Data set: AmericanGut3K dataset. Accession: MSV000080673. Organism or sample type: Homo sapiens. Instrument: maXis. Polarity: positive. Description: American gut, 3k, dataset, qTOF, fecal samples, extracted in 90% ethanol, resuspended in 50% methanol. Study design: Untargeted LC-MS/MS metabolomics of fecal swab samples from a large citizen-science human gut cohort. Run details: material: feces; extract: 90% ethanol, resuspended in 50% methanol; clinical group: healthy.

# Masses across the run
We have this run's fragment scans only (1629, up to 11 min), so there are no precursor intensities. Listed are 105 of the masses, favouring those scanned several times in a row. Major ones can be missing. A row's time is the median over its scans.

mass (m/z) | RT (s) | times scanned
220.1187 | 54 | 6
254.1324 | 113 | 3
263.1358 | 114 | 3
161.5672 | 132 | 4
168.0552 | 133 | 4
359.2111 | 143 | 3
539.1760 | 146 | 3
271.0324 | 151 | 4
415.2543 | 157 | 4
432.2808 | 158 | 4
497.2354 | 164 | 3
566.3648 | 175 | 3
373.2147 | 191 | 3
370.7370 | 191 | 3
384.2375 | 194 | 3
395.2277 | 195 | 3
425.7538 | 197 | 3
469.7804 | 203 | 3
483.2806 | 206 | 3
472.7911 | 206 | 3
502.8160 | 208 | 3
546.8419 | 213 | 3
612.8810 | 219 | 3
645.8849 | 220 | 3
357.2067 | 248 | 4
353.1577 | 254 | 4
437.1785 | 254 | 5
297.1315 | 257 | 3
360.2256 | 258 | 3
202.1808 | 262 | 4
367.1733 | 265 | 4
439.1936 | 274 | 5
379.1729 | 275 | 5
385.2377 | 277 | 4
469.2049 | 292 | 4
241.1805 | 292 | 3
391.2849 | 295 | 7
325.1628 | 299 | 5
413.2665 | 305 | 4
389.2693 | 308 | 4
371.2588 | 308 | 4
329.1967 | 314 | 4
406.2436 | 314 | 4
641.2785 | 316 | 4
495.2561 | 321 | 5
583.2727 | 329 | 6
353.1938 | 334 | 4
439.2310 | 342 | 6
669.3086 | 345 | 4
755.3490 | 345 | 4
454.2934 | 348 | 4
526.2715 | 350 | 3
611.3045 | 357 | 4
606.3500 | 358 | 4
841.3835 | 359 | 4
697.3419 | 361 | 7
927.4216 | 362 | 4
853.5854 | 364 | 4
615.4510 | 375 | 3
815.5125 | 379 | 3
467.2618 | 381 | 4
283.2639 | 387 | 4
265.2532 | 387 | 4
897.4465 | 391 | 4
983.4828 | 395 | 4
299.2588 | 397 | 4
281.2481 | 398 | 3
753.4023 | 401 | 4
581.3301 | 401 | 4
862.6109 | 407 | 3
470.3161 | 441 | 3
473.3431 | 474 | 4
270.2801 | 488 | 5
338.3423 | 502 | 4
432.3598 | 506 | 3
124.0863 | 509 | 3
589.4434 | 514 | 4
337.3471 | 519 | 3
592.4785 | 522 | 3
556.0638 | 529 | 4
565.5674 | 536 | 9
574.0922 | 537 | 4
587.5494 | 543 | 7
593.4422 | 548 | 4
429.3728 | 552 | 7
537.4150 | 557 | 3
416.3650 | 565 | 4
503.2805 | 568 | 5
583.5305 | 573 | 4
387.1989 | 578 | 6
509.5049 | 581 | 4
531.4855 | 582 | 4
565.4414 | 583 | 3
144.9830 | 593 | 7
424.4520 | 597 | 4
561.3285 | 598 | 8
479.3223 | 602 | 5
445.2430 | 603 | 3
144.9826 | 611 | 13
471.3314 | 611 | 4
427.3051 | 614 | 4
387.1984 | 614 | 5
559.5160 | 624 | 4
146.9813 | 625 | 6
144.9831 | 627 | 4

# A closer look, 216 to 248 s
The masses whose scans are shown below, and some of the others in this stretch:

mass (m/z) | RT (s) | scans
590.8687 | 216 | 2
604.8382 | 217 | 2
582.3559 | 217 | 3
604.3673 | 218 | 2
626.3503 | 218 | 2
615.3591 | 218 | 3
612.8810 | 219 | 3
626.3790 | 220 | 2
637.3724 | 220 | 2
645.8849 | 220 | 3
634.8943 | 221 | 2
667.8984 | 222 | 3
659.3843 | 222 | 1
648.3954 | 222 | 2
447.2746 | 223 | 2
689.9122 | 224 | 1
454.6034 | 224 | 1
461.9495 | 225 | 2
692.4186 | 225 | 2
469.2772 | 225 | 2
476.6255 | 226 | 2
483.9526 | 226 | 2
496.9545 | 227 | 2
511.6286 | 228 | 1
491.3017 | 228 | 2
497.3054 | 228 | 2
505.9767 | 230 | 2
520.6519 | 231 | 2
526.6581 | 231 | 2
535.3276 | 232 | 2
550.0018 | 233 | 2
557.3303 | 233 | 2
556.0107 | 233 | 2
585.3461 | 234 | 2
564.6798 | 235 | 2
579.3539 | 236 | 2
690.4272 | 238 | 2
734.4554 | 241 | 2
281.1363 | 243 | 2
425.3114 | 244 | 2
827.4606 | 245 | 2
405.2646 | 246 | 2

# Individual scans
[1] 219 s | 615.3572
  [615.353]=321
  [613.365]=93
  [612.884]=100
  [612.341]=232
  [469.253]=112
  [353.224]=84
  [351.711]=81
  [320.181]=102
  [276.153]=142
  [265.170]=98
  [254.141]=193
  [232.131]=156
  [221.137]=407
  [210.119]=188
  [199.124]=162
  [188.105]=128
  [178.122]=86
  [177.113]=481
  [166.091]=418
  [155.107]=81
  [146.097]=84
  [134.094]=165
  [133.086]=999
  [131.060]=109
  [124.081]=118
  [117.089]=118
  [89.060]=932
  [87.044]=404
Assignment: Composition C28H55O14+; not identified further. Another ion of the same compound would help confirm this.
Peak assignments: 87.044 C4H7O2+ | 89.060 C4H9O2+ | 155.107 C9H15O2+ | 221.137 C10H21O5+ | 615.353 precursor

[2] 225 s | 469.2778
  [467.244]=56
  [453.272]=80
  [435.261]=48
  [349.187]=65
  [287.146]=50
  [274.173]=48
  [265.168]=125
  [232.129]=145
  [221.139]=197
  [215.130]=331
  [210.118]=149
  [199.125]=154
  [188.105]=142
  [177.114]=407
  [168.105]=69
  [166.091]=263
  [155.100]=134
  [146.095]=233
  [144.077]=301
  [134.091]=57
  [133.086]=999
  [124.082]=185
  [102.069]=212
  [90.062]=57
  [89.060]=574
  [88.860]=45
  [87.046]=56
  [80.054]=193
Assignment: Best ion formula, uncertain: C25H41O8+. This scan alone may not settle the call.

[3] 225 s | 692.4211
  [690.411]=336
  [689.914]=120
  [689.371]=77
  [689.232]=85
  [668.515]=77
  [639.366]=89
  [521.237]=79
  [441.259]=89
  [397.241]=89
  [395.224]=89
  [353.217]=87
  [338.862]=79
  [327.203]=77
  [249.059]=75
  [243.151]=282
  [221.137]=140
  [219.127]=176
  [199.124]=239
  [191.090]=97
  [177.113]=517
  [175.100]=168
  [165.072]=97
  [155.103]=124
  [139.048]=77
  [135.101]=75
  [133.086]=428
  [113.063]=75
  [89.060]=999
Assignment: Best ion formula, uncertain: C34H62NO13+.
Peak assignments: 89.060 C4H9O2+ | 135.101 C6H15O3+ | 175.100 C11H13NO+• | 177.113 C8H17O4+ | 191.090 C8H15O5+ | 221.137 C10H21O5+ | 249.059 C9H13O8+ | 353.217 C16H33O8+ | 397.241 C18H37O9+

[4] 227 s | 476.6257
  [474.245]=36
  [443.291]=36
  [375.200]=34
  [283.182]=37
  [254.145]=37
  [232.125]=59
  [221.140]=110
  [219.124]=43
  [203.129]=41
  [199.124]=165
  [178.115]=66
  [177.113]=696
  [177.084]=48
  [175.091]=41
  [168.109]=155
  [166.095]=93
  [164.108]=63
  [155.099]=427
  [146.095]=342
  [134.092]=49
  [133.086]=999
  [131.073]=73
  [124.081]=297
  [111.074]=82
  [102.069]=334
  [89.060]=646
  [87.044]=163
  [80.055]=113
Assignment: Fragments with one fitting formula: 89.060 C4H9O2+, 87.044 C4H7O2+. Possible markers: 89.060 (polyethylene glycol unit). Formula: undetermined. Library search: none.

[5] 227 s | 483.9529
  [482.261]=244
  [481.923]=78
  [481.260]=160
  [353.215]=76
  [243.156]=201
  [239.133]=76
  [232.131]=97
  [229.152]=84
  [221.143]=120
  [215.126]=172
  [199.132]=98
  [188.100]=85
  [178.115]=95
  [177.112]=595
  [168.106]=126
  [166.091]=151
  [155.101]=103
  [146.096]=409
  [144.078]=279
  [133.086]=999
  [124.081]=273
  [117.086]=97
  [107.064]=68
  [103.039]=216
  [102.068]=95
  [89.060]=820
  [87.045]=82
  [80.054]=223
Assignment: Fragments with one fitting formula: 146.096 C10H12N+, 103.039 C4H7O3+, 89.060 C4H9O2+, 87.045 C4H7O2+. Possible markers: 89.060 (polyethylene glycol unit). Formula: undetermined. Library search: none.

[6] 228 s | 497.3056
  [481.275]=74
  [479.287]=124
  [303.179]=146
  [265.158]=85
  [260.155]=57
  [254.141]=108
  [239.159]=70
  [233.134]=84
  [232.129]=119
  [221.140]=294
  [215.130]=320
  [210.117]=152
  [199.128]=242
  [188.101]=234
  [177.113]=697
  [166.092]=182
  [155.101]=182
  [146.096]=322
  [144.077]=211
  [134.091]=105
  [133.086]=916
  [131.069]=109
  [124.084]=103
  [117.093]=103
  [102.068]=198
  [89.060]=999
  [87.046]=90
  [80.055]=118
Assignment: Fragments with one fitting formula: 146.096 C10H12N+, 89.060 C4H9O2+. Possible markers: 89.060 (polyethylene glycol unit). Formula: undetermined. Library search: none.

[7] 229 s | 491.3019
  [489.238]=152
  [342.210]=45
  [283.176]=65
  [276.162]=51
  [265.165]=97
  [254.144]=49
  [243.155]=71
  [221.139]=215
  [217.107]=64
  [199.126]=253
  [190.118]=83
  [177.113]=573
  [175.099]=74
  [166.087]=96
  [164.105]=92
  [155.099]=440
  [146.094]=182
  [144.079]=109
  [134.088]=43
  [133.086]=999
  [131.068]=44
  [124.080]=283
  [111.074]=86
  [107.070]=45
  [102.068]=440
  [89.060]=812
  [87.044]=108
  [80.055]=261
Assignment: Best ion formula, uncertain: C28H43O7+. This scan alone may not settle the call.
Peak assignments: 87.044 C4H7O2+ | 107.070 C4H11O3+ | 217.107 C10H17O5+ | 265.165 C12H25O6+ | 283.176 C12H27O7+

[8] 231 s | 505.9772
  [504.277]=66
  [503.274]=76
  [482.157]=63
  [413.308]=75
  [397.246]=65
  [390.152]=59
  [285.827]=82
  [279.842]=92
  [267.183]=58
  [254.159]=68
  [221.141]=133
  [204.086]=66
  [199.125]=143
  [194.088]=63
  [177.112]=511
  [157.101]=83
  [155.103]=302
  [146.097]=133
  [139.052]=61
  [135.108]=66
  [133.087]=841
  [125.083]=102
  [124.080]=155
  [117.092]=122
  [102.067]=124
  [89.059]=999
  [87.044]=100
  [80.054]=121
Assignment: Fragments with one fitting formula: 157.101 C12H13+, 146.097 C10H12N+, 89.059 C4H9O2+, 87.044 C4H7O2+. Possible markers: 89.059 (polyethylene glycol unit). Formula: undetermined. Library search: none.

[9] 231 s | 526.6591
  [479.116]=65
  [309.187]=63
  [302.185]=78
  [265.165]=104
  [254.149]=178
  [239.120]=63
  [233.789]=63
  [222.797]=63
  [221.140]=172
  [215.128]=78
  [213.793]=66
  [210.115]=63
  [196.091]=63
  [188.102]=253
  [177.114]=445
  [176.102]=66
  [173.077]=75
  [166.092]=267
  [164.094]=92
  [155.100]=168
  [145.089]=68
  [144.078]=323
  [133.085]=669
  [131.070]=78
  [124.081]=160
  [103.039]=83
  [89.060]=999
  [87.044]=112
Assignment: Fragments with one fitting formula: 103.039 C4H7O3+, 89.060 C4H9O2+, 87.044 C4H7O2+. Possible markers: 89.060 (polyethylene glycol unit). Formula: undetermined. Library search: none.

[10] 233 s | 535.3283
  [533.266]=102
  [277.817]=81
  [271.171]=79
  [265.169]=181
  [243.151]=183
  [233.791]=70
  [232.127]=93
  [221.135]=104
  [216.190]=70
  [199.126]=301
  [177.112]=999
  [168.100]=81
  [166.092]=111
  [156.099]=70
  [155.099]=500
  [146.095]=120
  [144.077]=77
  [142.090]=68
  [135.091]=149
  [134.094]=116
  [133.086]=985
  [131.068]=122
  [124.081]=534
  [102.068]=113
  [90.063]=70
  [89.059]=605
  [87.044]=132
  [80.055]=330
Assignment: Fragments with one fitting formula: 135.091 C8H11N2+, 89.059 C4H9O2+, 87.044 C4H7O2+. Possible markers: 89.059 (polyethylene glycol unit). Formula: undetermined. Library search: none.

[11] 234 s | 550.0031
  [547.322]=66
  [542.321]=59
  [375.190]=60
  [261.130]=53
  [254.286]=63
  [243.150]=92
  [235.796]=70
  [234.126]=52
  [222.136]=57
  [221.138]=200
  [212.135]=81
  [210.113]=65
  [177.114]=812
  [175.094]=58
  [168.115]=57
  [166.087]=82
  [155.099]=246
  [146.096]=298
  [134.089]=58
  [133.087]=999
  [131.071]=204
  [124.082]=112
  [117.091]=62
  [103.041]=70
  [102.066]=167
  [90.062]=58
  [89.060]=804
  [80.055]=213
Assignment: Fragments with one fitting formula: 146.096 C10H12N+, 117.091 C6H13O2+, 102.066 C3H8N3O+, 89.060 C4H9O2+. Possible markers: 89.060 (polyethylene glycol unit). Formula: undetermined. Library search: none.

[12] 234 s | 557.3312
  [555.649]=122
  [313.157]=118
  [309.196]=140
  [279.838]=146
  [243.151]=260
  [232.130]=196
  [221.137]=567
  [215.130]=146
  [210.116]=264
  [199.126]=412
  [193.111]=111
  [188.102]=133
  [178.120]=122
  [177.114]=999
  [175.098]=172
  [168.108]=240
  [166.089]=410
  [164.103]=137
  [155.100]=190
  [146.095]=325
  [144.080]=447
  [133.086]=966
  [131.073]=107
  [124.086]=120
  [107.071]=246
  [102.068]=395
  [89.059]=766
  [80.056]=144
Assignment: Fragments with one fitting formula: 144.080 C10H10N+, 107.071 C4H11O3+, 89.059 C4H9O2+. Possible markers: 89.059 (polyethylene glycol unit). Formula: undetermined. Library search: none.

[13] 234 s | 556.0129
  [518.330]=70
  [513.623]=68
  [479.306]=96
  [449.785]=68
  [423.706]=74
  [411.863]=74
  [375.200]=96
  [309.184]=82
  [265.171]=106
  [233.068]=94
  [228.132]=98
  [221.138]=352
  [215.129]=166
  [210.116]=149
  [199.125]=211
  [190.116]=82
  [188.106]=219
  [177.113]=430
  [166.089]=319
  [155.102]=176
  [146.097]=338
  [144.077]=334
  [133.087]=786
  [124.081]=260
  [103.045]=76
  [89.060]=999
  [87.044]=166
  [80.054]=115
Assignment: Fragments with one fitting formula: 146.097 C10H12N+, 89.060 C4H9O2+, 87.044 C4H7O2+. Possible markers: 89.060 (polyethylene glycol unit). Formula: undetermined. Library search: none.

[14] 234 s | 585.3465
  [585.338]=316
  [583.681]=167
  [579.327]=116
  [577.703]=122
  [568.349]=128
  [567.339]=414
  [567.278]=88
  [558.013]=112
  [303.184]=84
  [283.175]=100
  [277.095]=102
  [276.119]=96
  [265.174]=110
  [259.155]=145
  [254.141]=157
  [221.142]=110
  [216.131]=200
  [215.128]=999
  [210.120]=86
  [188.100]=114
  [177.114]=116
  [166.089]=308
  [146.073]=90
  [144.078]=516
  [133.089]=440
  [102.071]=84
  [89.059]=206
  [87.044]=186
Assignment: Ion C27H53O13+, likely [M+H]+ of C27H52O13; structure open. This scan alone may not settle the call.
Peak assignments: 87.044 C4H7O2+ | 89.059 C4H9O2+ | 215.128 C11H19O4+ | 259.155 C13H23O5+ | 283.175 C12H27O7+ | 567.339 C27H51O12+ (H2O lost)
Chance of each structure for C27H52O13 [M+H]+: 35% C#CCOCCOCCOCCOCCOCCOCCOCCOCCOCCOCCOCCOCCO | 65% something else

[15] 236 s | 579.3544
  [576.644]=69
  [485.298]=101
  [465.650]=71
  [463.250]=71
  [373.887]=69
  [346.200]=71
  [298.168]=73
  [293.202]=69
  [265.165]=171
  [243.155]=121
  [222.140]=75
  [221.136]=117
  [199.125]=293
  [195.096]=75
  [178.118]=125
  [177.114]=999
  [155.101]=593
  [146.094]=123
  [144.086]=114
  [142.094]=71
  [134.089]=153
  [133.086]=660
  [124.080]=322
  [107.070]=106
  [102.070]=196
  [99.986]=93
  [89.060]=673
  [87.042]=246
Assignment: Best ion formula, uncertain: C32H51O9+. This scan alone may not settle the call.

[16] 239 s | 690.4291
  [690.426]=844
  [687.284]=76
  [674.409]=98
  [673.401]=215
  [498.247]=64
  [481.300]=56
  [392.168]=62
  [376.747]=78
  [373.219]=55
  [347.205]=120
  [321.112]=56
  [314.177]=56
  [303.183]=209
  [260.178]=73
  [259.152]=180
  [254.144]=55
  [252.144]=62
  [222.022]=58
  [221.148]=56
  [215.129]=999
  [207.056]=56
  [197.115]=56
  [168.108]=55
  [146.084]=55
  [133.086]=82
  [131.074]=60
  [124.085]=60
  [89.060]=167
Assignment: Best ion formula, uncertain: C31H64NO15+. This scan alone may not settle the call.
Peak assignments: 89.060 C4H9O2+ | 215.129 C14H17NO+• | 252.144 C10H22NO6+ | 259.152 C13H23O5+ | 303.183 C18H25NO3+• | 321.112 C20H17O4+ | 347.205 C17H31O7+ | 373.219 C19H33O7+ | 481.300 C23H45O10+ | 673.401 C31H61O15+ (NH3 lost) | 690.426 precursor

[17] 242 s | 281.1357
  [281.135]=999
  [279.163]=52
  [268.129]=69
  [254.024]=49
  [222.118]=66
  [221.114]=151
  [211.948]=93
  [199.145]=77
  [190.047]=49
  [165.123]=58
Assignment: Best ion formula, uncertain: C13H22NaO5+.

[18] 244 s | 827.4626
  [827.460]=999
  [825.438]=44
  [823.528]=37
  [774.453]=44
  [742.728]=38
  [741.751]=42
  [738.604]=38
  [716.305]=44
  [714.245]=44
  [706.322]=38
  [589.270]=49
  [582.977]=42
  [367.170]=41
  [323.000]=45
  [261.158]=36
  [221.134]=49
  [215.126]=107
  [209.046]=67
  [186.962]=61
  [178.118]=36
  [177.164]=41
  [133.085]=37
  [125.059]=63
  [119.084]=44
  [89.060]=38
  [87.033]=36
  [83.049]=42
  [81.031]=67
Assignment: Best ion formula, uncertain: C37H72NaO18+. Another ion of the same compound would help confirm this.

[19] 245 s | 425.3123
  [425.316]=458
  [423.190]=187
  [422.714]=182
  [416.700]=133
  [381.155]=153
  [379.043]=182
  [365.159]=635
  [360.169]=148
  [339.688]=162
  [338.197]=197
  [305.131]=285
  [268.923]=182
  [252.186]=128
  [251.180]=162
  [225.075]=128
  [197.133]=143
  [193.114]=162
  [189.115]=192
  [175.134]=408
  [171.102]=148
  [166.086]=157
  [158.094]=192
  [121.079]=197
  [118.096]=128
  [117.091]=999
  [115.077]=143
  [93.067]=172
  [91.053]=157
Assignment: Tentatively PPG (7), CC(O)COC(C)COC(C)COC(C)COC(C)COC(C)COC(C)CO or a related isomer (C21H44O8, [M+H]+).

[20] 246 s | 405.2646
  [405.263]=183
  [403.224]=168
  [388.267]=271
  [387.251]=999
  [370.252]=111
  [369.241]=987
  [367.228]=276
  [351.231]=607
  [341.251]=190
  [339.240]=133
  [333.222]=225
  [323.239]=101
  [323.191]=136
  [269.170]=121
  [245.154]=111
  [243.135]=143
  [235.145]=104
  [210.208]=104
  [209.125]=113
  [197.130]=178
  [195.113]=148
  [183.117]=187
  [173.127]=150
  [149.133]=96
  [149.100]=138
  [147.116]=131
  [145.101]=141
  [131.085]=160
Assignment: Composition C24H37O5+; not identified further.
Peak assignments: 131.085 C10H11+ | 145.101 C11H13+ | 147.116 C11H15+ | 149.133 C11H17+ | 183.117 C14H15+ | 245.154 C16H21O2+ | 333.222 C24H29O+ | 351.231 C24H31O2+ (3 H2O lost) | 369.241 C24H33O3+ (2 H2O lost) | 370.252 C24H34O3+• | 387.251 C24H35O4+ (H2O lost) | 405.263 precursor

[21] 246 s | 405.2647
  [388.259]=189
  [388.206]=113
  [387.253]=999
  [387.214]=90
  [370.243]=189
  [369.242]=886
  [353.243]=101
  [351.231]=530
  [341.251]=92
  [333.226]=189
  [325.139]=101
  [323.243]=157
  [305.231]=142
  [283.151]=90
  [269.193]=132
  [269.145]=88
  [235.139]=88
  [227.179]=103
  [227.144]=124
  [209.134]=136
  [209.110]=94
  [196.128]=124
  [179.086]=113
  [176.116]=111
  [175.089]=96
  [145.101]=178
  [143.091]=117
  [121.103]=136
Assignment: Ion C24H37O5+, likely [M+H]+ of C24H36O5; structure open.
Peak assignments: 145.101 C11H13+ | 227.179 C17H23+ | 305.231 C16H33O5+ | 351.231 C24H31O2+ (3 H2O lost) | 369.242 C24H33O3+ (2 H2O lost) | 387.253 C24H35O4+ (H2O lost)
Chance of each structure for C24H36O5 [M+H]+: 14% 2beta,3beta-Dihydroxy-6-oxo-5alpha-chol-7-en-24-oic acid, CC(CCC(=O)O)C1CCC2C3=CC(=O)C4CC(O)C(O)CC4(C)C3CCC21C | 5% CC(CCC(=O)O)C1CCC2C3C(=CC(=O)C12C)C1(C)CCC(O)CC1CC3O | 5% 6,7-diketolithocholic acid, CC(CCC(=O)O)C1CCC2C3C(=O)C(=O)C4CC(O)CCC4(C)C3CCC12C | 4% 3alpha-Hydroxy-1,7-dioxo-5beta-cholan-24-oic Acid, CC(CCC(=O)O)C1CCC2C3C(=O)CC4CC(O)CC(=O)C4(C)C3CCC12C | 72% something else

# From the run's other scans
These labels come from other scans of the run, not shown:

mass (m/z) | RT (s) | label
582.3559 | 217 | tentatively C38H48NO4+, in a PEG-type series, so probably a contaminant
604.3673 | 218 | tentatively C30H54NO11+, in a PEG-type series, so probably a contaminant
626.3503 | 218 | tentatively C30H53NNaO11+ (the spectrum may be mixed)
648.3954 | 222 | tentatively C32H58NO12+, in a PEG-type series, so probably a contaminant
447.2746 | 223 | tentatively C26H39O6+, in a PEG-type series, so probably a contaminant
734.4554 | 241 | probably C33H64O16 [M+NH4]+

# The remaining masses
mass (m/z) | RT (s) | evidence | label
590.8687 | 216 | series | likely a PEG-type polymer or detergent, one of a series 44.026 Da apart in neutral mass
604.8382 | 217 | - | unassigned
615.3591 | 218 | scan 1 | probably C28H55O14+, in a PEG-type series, so probably a contaminant
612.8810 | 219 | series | likely a PEG-type polymer or detergent, one of a series 44.026 Da apart in neutral mass
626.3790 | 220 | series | likely a PEG-type polymer or detergent, one of a series 44.026 Da apart in neutral mass
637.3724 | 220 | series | likely a PEG-type polymer or detergent, one of a series 44.026 Da apart in neutral mass
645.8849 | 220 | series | likely a PEG-type polymer or detergent, one of a series 44.026 Da apart in neutral mass
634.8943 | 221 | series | likely a PEG-type polymer or detergent, one of a series 44.026 Da apart in neutral mass
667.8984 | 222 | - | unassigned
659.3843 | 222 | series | likely a PEG-type polymer or detergent, one of a series 44.026 Da apart in neutral mass
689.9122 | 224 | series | likely a PEG-type polymer or detergent, one of a series 44.026 Da apart in neutral mass
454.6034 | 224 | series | likely a PEG-type polymer or detergent, one of a series 44.026 Da apart in neutral mass
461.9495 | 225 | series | likely a PEG-type polymer or detergent, one of a series 44.026 Da apart in neutral mass
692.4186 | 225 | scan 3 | tentatively C34H62NO13+, in a PEG-type series, so probably a contaminant
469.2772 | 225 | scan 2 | tentatively C25H41O8+, in a PEG-type series, so probably a contaminant
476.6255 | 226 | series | likely a PEG-type polymer or detergent, one of a series 44.026 Da apart in neutral mass
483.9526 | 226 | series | likely a PEG-type polymer or detergent, one of a series 44.026 Da apart in neutral mass
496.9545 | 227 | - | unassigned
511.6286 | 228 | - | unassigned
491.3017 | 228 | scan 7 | tentatively C28H43O7+, in a PEG-type series, so probably a contaminant
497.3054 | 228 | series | likely a PEG-type polymer or detergent, one of a series 44.026 Da apart in neutral mass
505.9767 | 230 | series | likely a PEG-type polymer or detergent, one of a series 44.026 Da apart in neutral mass
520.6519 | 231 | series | likely a PEG-type polymer or detergent, one of a series 44.026 Da apart in neutral mass
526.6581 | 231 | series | likely a PEG-type polymer or detergent, one of a series 44.026 Da apart in neutral mass
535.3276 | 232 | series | likely a PEG-type polymer or detergent, one of a series 44.026 Da apart in neutral mass
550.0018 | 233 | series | likely a PEG-type polymer or detergent, one of a series 44.026 Da apart in neutral mass
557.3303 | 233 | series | likely a PEG-type polymer or detergent, one of a series 44.026 Da apart in neutral mass
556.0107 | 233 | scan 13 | unassigned
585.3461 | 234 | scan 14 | probably C27H52O13 [M+H]+
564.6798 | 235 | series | likely a PEG-type polymer or detergent, one of a series 44.026 Da apart in neutral mass
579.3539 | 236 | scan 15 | tentatively C32H51O9+, in a PEG-type series, so probably a contaminant
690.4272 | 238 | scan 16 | tentatively C31H64NO15+
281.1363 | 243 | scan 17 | tentatively C13H22NaO5+
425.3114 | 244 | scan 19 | tentatively PPG (7) or an isomer, C21H44O8 [M+H]+, usually a lab contaminant
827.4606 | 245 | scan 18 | tentatively C37H72NaO18+
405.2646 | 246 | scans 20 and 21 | probably C24H36O5 [M+H]+